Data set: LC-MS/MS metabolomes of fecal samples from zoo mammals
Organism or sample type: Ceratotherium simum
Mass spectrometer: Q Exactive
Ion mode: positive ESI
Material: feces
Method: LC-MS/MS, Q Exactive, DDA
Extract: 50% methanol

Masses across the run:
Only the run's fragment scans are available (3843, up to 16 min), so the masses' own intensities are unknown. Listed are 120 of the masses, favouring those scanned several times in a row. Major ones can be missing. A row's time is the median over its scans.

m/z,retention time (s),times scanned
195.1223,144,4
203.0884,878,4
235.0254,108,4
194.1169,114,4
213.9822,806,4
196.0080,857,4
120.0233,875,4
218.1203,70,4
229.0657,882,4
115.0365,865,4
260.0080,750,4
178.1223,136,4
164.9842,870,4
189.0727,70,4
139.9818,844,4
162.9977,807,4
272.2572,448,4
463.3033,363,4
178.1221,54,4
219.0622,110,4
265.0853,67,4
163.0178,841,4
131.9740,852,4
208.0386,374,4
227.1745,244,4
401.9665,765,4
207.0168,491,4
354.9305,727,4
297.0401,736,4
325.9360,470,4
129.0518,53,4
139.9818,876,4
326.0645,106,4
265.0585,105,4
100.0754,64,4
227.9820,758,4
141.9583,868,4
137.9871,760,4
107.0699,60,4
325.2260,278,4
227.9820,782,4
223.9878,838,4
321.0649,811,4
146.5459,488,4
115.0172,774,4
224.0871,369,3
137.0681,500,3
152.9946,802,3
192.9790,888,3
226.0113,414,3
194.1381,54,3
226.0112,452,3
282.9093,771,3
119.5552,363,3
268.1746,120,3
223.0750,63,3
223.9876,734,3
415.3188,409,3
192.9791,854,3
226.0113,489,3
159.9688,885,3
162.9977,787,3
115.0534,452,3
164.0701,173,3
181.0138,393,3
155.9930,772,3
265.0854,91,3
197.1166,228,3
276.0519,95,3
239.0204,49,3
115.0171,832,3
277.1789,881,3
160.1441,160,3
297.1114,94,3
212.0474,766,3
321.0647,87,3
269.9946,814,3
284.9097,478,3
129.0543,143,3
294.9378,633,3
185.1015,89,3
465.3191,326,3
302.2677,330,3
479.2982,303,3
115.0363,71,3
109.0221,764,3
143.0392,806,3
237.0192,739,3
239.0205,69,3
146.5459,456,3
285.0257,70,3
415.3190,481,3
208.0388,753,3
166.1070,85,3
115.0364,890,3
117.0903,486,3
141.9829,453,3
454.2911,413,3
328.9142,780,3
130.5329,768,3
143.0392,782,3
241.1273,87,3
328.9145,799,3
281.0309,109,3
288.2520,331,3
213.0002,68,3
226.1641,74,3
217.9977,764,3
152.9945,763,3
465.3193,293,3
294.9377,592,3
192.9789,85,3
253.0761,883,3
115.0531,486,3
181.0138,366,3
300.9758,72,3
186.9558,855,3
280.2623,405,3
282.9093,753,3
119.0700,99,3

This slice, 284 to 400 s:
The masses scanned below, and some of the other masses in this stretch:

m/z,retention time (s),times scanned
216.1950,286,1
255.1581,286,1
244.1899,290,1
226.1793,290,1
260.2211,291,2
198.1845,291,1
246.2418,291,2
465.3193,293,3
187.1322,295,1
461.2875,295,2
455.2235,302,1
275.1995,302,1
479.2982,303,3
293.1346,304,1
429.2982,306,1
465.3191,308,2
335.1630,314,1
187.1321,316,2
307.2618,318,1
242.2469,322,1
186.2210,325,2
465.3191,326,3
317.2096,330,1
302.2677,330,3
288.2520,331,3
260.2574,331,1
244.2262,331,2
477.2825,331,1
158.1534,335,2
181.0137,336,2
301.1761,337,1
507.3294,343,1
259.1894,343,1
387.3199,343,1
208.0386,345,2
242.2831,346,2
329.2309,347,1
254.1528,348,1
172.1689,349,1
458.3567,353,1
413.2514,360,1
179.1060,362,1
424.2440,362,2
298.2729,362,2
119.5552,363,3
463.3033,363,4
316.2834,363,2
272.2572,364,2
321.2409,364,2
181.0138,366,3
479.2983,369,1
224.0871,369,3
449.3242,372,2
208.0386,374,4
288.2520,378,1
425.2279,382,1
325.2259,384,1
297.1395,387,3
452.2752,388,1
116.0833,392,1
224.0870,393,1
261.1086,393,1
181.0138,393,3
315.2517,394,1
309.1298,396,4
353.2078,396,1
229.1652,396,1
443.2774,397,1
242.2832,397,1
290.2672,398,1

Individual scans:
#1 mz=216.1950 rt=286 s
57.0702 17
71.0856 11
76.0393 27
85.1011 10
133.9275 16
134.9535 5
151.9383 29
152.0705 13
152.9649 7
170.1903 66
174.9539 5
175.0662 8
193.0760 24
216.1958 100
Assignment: C12H26NO2+; most likely C12H25NO2 as [M+H]+. No structure assigned. Likely class: Carboxylic acids and derivatives.
Fragment ions:
  57.0702 C4H9+
  71.0856 C5H11+
  76.0393 C2H6NO2+
  85.1011 C6H13+
  170.1903 C11H24N+ (loss of CH2O2)
  216.1958 C12H26NO2+ precursor

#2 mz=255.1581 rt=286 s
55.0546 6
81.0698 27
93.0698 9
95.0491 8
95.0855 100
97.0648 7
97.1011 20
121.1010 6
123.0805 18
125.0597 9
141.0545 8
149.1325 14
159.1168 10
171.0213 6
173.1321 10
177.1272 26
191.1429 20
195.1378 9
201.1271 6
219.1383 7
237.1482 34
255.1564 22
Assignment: Composition C14H23O4+; not identified further.
Fragment ions:
  55.0546 C4H7+
  81.0698 C6H9+
  93.0698 C7H9+
  95.0491 C6H7O+
  95.0855 C7H11+
  97.0648 C6H9O+
  97.1011 C7H13+
  121.1010 C9H13+
  123.0805 C8H11O+
  125.0597 C7H9O2+
  141.0545 C7H9O3+
  149.1325 C11H17+
  159.1168 C12H15+
  173.1321 C13H17+
  177.1272 C12H17O+ (loss of C2H6O3)
  191.1429 C13H19O+ (loss of CH2O2 + H2O)
  195.1378 C12H19O2+ (loss of C2H4O2)
  201.1271 C14H17O+ (loss of 3 H2O)
  219.1383 C14H19O2+ (loss of 2 H2O)
  237.1482 C14H21O3+ (loss of H2O)
  255.1564 C14H23O4+ precursor

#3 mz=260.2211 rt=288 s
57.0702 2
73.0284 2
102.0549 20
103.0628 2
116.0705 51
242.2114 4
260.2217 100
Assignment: C14H30NO3+; most likely C14H29NO3 as [M+H]+. No structure assigned.
Fragment ions:
  57.0702 C4H9+
  102.0549 C4H8NO2+
  116.0705 C5H10NO2+
  242.2114 C14H28NO2+ (loss of H2O)
  260.2217 C14H30NO3+ precursor

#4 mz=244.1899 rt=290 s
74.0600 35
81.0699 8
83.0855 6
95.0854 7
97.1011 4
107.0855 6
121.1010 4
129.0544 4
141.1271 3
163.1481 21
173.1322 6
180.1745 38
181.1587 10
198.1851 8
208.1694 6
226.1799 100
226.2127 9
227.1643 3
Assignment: C13H26NO3+; most likely C13H25NO3 as [M+H]+. No structure assigned. Likely class: Fatty Acyls.
Fragment ions:
  74.0600 C3H8NO+
  81.0699 C6H9+
  83.0855 C6H11+
  95.0854 C7H11+
  107.0855 C8H11+
  121.1010 C9H13+
  129.0544 C6H9O3+
  163.1481 C12H19+
  173.1322 C13H17+
  180.1745 C12H22N+ (loss of CH2O2 + H2O)
  181.1587 C12H21O+ (loss of CH5NO2)
  198.1851 C12H24NO+ (loss of CH2O2)
  208.1694 C13H22NO+ (loss of 2 H2O)
  226.1799 C13H24NO2+ (loss of H2O)
Ranked candidates for C13H25NO3 [M+H]+:
  21% 13-amino-13-oxotridecanoic acid, NC(=O)CCCCCCCCCCCC(=O)O (in silico)
  79% not listed

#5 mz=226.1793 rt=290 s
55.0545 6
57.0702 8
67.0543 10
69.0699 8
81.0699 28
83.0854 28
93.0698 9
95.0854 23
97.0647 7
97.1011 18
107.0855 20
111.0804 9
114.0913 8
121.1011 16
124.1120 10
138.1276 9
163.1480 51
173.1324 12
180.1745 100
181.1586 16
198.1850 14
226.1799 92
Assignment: Appears at about the same time as scan 4, and the two masses fit one molecule, C13H25NO3, as [M+H]+ there and [M+H-H2O]+ here. The ion is then C13H24NO2+.
Fragment ions:
  55.0545 C4H7+
  57.0702 C4H9+
  67.0543 C5H7+
  69.0699 C5H9+
  81.0699 C6H9+
  83.0854 C6H11+
  93.0698 C7H9+
  95.0854 C7H11+
  97.0647 C6H9O+
  97.1011 C7H13+
  107.0855 C8H11+
  111.0804 C7H11O+
  114.0913 C6H12NO+
  121.1011 C9H13+
  124.1120 C8H14N+
  138.1276 C9H16N+ (loss of C4H8O2)
  163.1480 C12H19+ (loss of CH5NO2)
  173.1324 C13H17+ (loss of 2 H2O + NH3)
  180.1745 C12H22N+ (loss of CH2O2)
  181.1586 C12H21O+ (loss of CH3NO)
  198.1850 C12H24NO+ (loss of CO)
  226.1799 C13H24NO2+ precursor

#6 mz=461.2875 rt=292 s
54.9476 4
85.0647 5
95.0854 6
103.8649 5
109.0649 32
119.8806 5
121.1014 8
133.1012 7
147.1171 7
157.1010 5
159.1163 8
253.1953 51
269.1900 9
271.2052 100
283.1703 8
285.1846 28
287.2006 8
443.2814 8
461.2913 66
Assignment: Composition C27H41O6+; not identified further. Likely class: Steroids and steroid derivatives.
Fragment ions:
  85.0647 C5H9O+
  95.0854 C7H11+
  109.0649 C7H9O+
  121.1014 C9H13+
  133.1012 C10H13+
  147.1171 C11H15+
  157.1010 C12H13+
  159.1163 C12H15+
  253.1953 C19H25+
  269.1900 C19H25O+
  271.2052 C19H27O+
  285.1846 C19H25O2+
  287.2006 C19H27O2+
  461.2913 C27H41O6+ precursor

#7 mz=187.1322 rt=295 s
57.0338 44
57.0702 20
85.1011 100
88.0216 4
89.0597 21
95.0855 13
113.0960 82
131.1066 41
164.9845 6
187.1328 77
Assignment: Composition C10H19O3+; not identified further.
Fragment ions:
  57.0338 C3H5O+
  57.0702 C4H9+
  85.1011 C6H13+
  89.0597 C4H9O2+ (loss of C6H10O)
  95.0855 C7H11+ (loss of C3H8O3)
  113.0960 C7H13O+ (loss of C3H6O2)
  131.1066 C7H15O2+ (loss of C3H4O)
  187.1328 C10H19O3+ precursor

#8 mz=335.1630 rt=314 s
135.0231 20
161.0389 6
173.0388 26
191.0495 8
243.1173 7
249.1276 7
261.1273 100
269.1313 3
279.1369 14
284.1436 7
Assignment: Tentative composition C22H23O3+.
Fragment ions:
  243.1173 C19H15+ (loss of C3H8O3)
  249.1276 C18H17O+ (loss of C4H6O2)
  261.1273 C19H17O+ (loss of C3H6O2)
  279.1369 C19H19O2+ (loss of C3H4O)

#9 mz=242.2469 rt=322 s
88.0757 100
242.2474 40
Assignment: Composition C15H32NO+; not identified further. Possibly formed in the source.
Fragment ions:
  88.0757 C4H10NO+
  242.2474 C15H32NO+ precursor

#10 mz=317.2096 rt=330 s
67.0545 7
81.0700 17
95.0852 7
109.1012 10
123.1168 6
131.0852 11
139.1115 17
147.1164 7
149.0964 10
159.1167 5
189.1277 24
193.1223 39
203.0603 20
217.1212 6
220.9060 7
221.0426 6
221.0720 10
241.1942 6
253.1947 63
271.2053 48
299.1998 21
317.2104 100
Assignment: Composition C20H29O3+; not identified further.
Fragment ions:
  67.0545 C5H7+
  81.0700 C6H9+
  95.0852 C7H11+
  109.1012 C8H13+
  123.1168 C9H15+
  131.0852 C10H11+
  139.1115 C9H15O+
  147.1164 C11H15+
  149.0964 C10H13O+
  159.1167 C12H15+
  189.1277 C13H17O+
  193.1223 C12H17O2+
  241.1942 C18H25+ (loss of C2H4O3)
  253.1947 C19H25+ (loss of CH2O2 + H2O)
  271.2053 C19H27O+ (loss of CH2O2)
  299.1998 C20H27O2+ (loss of H2O)
  317.2104 C20H29O3+ precursor

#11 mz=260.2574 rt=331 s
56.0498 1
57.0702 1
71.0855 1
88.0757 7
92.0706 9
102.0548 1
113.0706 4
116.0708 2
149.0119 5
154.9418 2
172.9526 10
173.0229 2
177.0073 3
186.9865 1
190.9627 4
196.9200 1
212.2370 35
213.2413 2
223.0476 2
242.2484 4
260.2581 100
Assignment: Composition C15H34NO2+; not identified further.
Fragment ions:
  88.0757 C4H10NO+
  92.0706 C3H10NO2+
  212.2370 C14H30N+ (loss of CH4O2)
  242.2484 C15H32NO+ (loss of H2O)
  260.2581 C15H34NO2+ precursor
Ranked candidates:
  20% N-(2-hydroxyethyl)-N-methyldodecan-1-amine oxide, CCCCCCCCCCCC[N+](C)([O-])CCO as [M+H]+
  6% dodecyl-bis(hydroxymethyl)-methylazanium, CCCCCCCCCCCC[N+](C)(CO)CO as [M]+
  74% not listed

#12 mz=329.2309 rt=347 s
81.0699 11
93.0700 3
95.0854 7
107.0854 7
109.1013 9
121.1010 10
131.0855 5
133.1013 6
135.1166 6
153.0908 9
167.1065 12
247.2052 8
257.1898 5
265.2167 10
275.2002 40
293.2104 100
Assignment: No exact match. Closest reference: 3a-7,12-diketo-cholanic-acid, CC(CCC(=O)O)C1CCC2C3C(=O)CC4CC(O)CCC4(C)C3CC(=O)C12C ([M+H]+ 405.2636), shifted by -76.0313 (-C6H4). So [M+H]+ of C18H32O5. The formula is firmer than the structure.
Fragment ions:
  81.0699 C6H9+
  93.0700 C7H9+
  95.0854 C7H11+
  107.0854 C8H11+
  109.1013 C8H13+
  121.1010 C9H13+
  131.0855 C10H11+
  133.1013 C10H13+
  135.1166 C10H15+
  167.1065 C10H15O2+
  247.2052 C17H27O+
  257.1898 C18H25O+
  265.2167 C17H29O2+ (loss of CH2O2 + H2O)
  275.2002 C18H27O2+ (loss of 3 H2O)
  293.2104 C18H29O3+ (loss of 2 H2O)

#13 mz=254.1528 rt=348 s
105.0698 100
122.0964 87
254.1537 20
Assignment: C17H20NO+; most likely C17H19NO as [M+H]+. No structure assigned. Likely class: Fatty Acyls.
Fragment ions:
  105.0698 C8H9+
  122.0964 C8H12N+
  254.1537 C17H20NO+ precursor

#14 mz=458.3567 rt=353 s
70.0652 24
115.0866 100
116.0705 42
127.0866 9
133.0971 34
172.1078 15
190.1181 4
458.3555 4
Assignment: Composition C24H48N3O5+; not identified further. Likely class: Carboxylic acids and derivatives.
Fragment ions:
  70.0652 C4H8N+
  115.0866 C5H11N2O+
  116.0705 C5H10NO2+
  127.0866 C6H11N2O+
  133.0971 C5H13N2O2+
  172.1078 C7H14N3O2+
  190.1181 C7H16N3O3+
  458.3555 C24H48N3O5+ precursor

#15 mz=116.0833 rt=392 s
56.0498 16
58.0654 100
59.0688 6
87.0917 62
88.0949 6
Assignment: Small ions: 58.0654 C3H8N+, 56.0498 C3H6N+.

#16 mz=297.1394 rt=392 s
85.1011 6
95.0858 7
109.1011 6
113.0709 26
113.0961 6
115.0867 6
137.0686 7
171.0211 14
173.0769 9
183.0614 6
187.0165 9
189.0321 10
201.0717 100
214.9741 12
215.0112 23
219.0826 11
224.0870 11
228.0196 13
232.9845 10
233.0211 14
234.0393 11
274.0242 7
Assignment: Likely metal adduct ion.

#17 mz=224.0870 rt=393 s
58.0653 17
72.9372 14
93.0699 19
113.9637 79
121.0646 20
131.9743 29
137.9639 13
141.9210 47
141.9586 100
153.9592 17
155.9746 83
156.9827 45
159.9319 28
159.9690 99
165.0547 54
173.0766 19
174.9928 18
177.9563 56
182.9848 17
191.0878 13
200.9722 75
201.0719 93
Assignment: Small ions: 121.0646 C8H9O+, 93.0699 C7H9+, 58.0653 C3H8N+.

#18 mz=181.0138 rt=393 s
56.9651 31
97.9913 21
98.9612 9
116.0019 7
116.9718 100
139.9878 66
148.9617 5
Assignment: Likely inorganic or metal-containing ion.

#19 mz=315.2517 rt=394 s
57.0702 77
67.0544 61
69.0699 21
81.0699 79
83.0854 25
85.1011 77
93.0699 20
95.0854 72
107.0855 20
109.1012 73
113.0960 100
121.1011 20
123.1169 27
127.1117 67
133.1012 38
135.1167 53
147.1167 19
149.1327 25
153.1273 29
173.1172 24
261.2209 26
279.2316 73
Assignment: A weak lead: FA 18:1;O2, C18H34O4, [M+H]+.
Fragment ions:
  57.0702 C4H9+
  67.0544 C5H7+
  69.0699 C5H9+
  81.0699 C6H9+
  83.0854 C6H11+
  85.1011 C6H13+
  93.0699 C7H9+
  95.0854 C7H11+
  107.0855 C8H11+
  109.1012 C8H13+
  113.0960 C7H13O+
  121.1011 C9H13+
  123.1169 C9H15+
  127.1117 C8H15O+
  133.1012 C10H13+
  135.1167 C10H15+
  147.1167 C11H15+
  149.1327 C11H17+
  153.1273 C10H17O+
  173.1172 C9H17O3+
  261.2209 C18H29O+ (loss of 3 H2O)
  279.2316 C18H31O2+ (loss of 2 H2O)

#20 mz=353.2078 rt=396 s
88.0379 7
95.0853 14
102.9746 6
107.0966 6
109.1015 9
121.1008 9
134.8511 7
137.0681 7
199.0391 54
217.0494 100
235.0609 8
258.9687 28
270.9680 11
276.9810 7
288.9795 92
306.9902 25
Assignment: Appears at about the same time as scan 19, and the two masses fit one molecule, C18H34O4, as [M+H]+ there and [M+K]+ here. That would make the ion C18H34KO4+.

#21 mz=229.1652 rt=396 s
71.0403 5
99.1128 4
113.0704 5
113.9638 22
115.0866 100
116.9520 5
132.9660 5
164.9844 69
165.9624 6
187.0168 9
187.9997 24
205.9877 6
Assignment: Composition C10H21N4O2+; not identified further.

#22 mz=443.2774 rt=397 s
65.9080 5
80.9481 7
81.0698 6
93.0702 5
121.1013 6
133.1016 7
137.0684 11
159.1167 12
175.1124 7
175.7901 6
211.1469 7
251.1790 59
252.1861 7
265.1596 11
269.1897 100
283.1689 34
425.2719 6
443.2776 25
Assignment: Tentative composition C27H39O5+. This scan alone may not settle the call.
Fragment ions:
  81.0698 C6H9+
  93.0702 C7H9+
  121.1013 C9H13+
  133.1016 C10H13+
  159.1167 C12H15+
  175.1124 C12H15O+
  251.1790 C19H23+
  269.1897 C19H25O+
  283.1689 C19H23O2+
  443.2776 C27H39O5+ precursor

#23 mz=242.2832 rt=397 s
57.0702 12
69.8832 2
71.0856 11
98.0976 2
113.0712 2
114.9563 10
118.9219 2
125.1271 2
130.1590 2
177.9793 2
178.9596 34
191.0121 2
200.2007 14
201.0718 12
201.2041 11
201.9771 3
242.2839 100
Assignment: Composition C16H36N+; not identified further. This scan alone may not settle the call.

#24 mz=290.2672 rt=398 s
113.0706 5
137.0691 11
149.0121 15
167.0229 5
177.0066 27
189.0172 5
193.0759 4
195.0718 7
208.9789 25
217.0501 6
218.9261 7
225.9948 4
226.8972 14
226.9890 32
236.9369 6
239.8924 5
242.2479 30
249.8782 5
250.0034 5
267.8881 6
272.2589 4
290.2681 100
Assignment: Tentative composition C16H36NO3+.

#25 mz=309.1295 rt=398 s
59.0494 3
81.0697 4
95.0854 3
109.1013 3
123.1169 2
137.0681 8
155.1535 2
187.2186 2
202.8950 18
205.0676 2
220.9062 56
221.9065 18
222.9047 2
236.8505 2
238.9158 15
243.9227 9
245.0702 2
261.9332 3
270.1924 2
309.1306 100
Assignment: Tentative composition C12H17N6O4+. This spectrum alone may not be enough to confirm it. Much of the strong signal is not assigned to this ion.

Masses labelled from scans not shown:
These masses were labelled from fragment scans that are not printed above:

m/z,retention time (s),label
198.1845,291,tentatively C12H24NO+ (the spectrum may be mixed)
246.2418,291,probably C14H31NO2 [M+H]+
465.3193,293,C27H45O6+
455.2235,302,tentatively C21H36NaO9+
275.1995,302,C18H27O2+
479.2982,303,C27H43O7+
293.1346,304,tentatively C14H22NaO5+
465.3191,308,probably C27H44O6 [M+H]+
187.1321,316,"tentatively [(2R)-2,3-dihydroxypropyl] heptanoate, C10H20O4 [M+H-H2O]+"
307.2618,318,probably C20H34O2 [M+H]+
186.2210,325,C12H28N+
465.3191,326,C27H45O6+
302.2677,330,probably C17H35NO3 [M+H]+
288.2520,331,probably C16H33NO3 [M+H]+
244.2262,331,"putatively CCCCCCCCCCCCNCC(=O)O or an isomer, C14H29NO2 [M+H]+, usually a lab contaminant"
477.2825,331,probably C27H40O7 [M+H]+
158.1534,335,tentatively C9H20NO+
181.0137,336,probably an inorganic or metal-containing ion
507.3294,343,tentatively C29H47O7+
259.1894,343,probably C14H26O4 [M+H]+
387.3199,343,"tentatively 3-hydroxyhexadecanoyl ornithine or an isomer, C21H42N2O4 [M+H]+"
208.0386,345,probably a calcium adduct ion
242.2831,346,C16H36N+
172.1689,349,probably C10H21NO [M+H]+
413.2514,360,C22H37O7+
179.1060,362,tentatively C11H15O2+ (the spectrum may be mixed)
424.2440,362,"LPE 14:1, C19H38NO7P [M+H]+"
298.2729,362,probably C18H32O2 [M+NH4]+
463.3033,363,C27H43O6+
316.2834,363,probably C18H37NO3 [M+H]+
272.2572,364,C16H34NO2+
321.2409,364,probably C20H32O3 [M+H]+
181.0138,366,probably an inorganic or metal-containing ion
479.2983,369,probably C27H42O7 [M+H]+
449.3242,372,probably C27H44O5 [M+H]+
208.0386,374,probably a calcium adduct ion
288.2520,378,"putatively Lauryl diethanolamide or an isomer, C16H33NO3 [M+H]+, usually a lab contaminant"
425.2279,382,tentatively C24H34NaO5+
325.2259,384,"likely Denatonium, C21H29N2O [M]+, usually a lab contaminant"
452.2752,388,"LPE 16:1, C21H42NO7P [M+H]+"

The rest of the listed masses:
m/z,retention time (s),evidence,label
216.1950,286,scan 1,probably C12H25NO2 [M+H]+
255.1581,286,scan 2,C14H23O4+
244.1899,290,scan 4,probably C13H25NO3 [M+H]+
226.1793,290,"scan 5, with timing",probably [M+H-H2O]+ of the molecule that gives 244.1899 (C13H25NO3)
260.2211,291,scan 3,probably C14H29NO3 [M+H]+
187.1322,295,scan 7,C10H19O3+
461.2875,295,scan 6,C27H41O6+
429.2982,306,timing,probably [M+H-2H2O]+ of the molecule that gives 465.3191 (C27H44O6)
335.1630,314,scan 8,tentatively C22H23O3+
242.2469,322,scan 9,C15H32NO+
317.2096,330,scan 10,C20H29O3+
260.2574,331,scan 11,C15H34NO2+
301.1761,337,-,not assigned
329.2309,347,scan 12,probably C18H32O5 [M+H]+
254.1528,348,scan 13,probably C17H19NO [M+H]+
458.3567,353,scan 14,C24H48N3O5+
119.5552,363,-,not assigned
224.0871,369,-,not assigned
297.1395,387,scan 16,probably a metal adduct ion
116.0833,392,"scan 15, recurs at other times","not assigned (perhaps background, or a peak's tail)"
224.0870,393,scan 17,not assigned
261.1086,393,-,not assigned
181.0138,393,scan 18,probably an inorganic or metal-containing ion
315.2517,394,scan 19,"tentatively FA 18:1;O2, C18H34O4 [M+H]+"
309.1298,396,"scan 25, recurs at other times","tentatively C12H17N6O4+ (the spectrum may be mixed) (perhaps background, or a peak's tail)"
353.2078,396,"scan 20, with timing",probably [M+K]+ of the molecule that gives 315.2517 (tentatively FA 18:1;O2)
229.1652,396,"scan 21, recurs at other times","probably C10H21N4O2+ (perhaps background, or a peak's tail)"
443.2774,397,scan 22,tentatively C27H39O5+
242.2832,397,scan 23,probably C16H36N+
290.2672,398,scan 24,tentatively C16H36NO3+

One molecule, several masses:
- At 290 s, 2 masses probably come from one molecule, C13H25NO3: 244.1899 [M+H]+ and 226.1793 [M+H-H2O]+.
- At 308 s, 2 masses probably come from one molecule, C27H44O6: 465.3191 [M+H]+ and 429.2982 [M+H-2H2O]+.
- At 394 s, 2 masses probably come from one molecule, tentatively FA 18:1;O2 (C18H34O4): 315.2517 [M+H]+ and 353.2078 [M+K]+.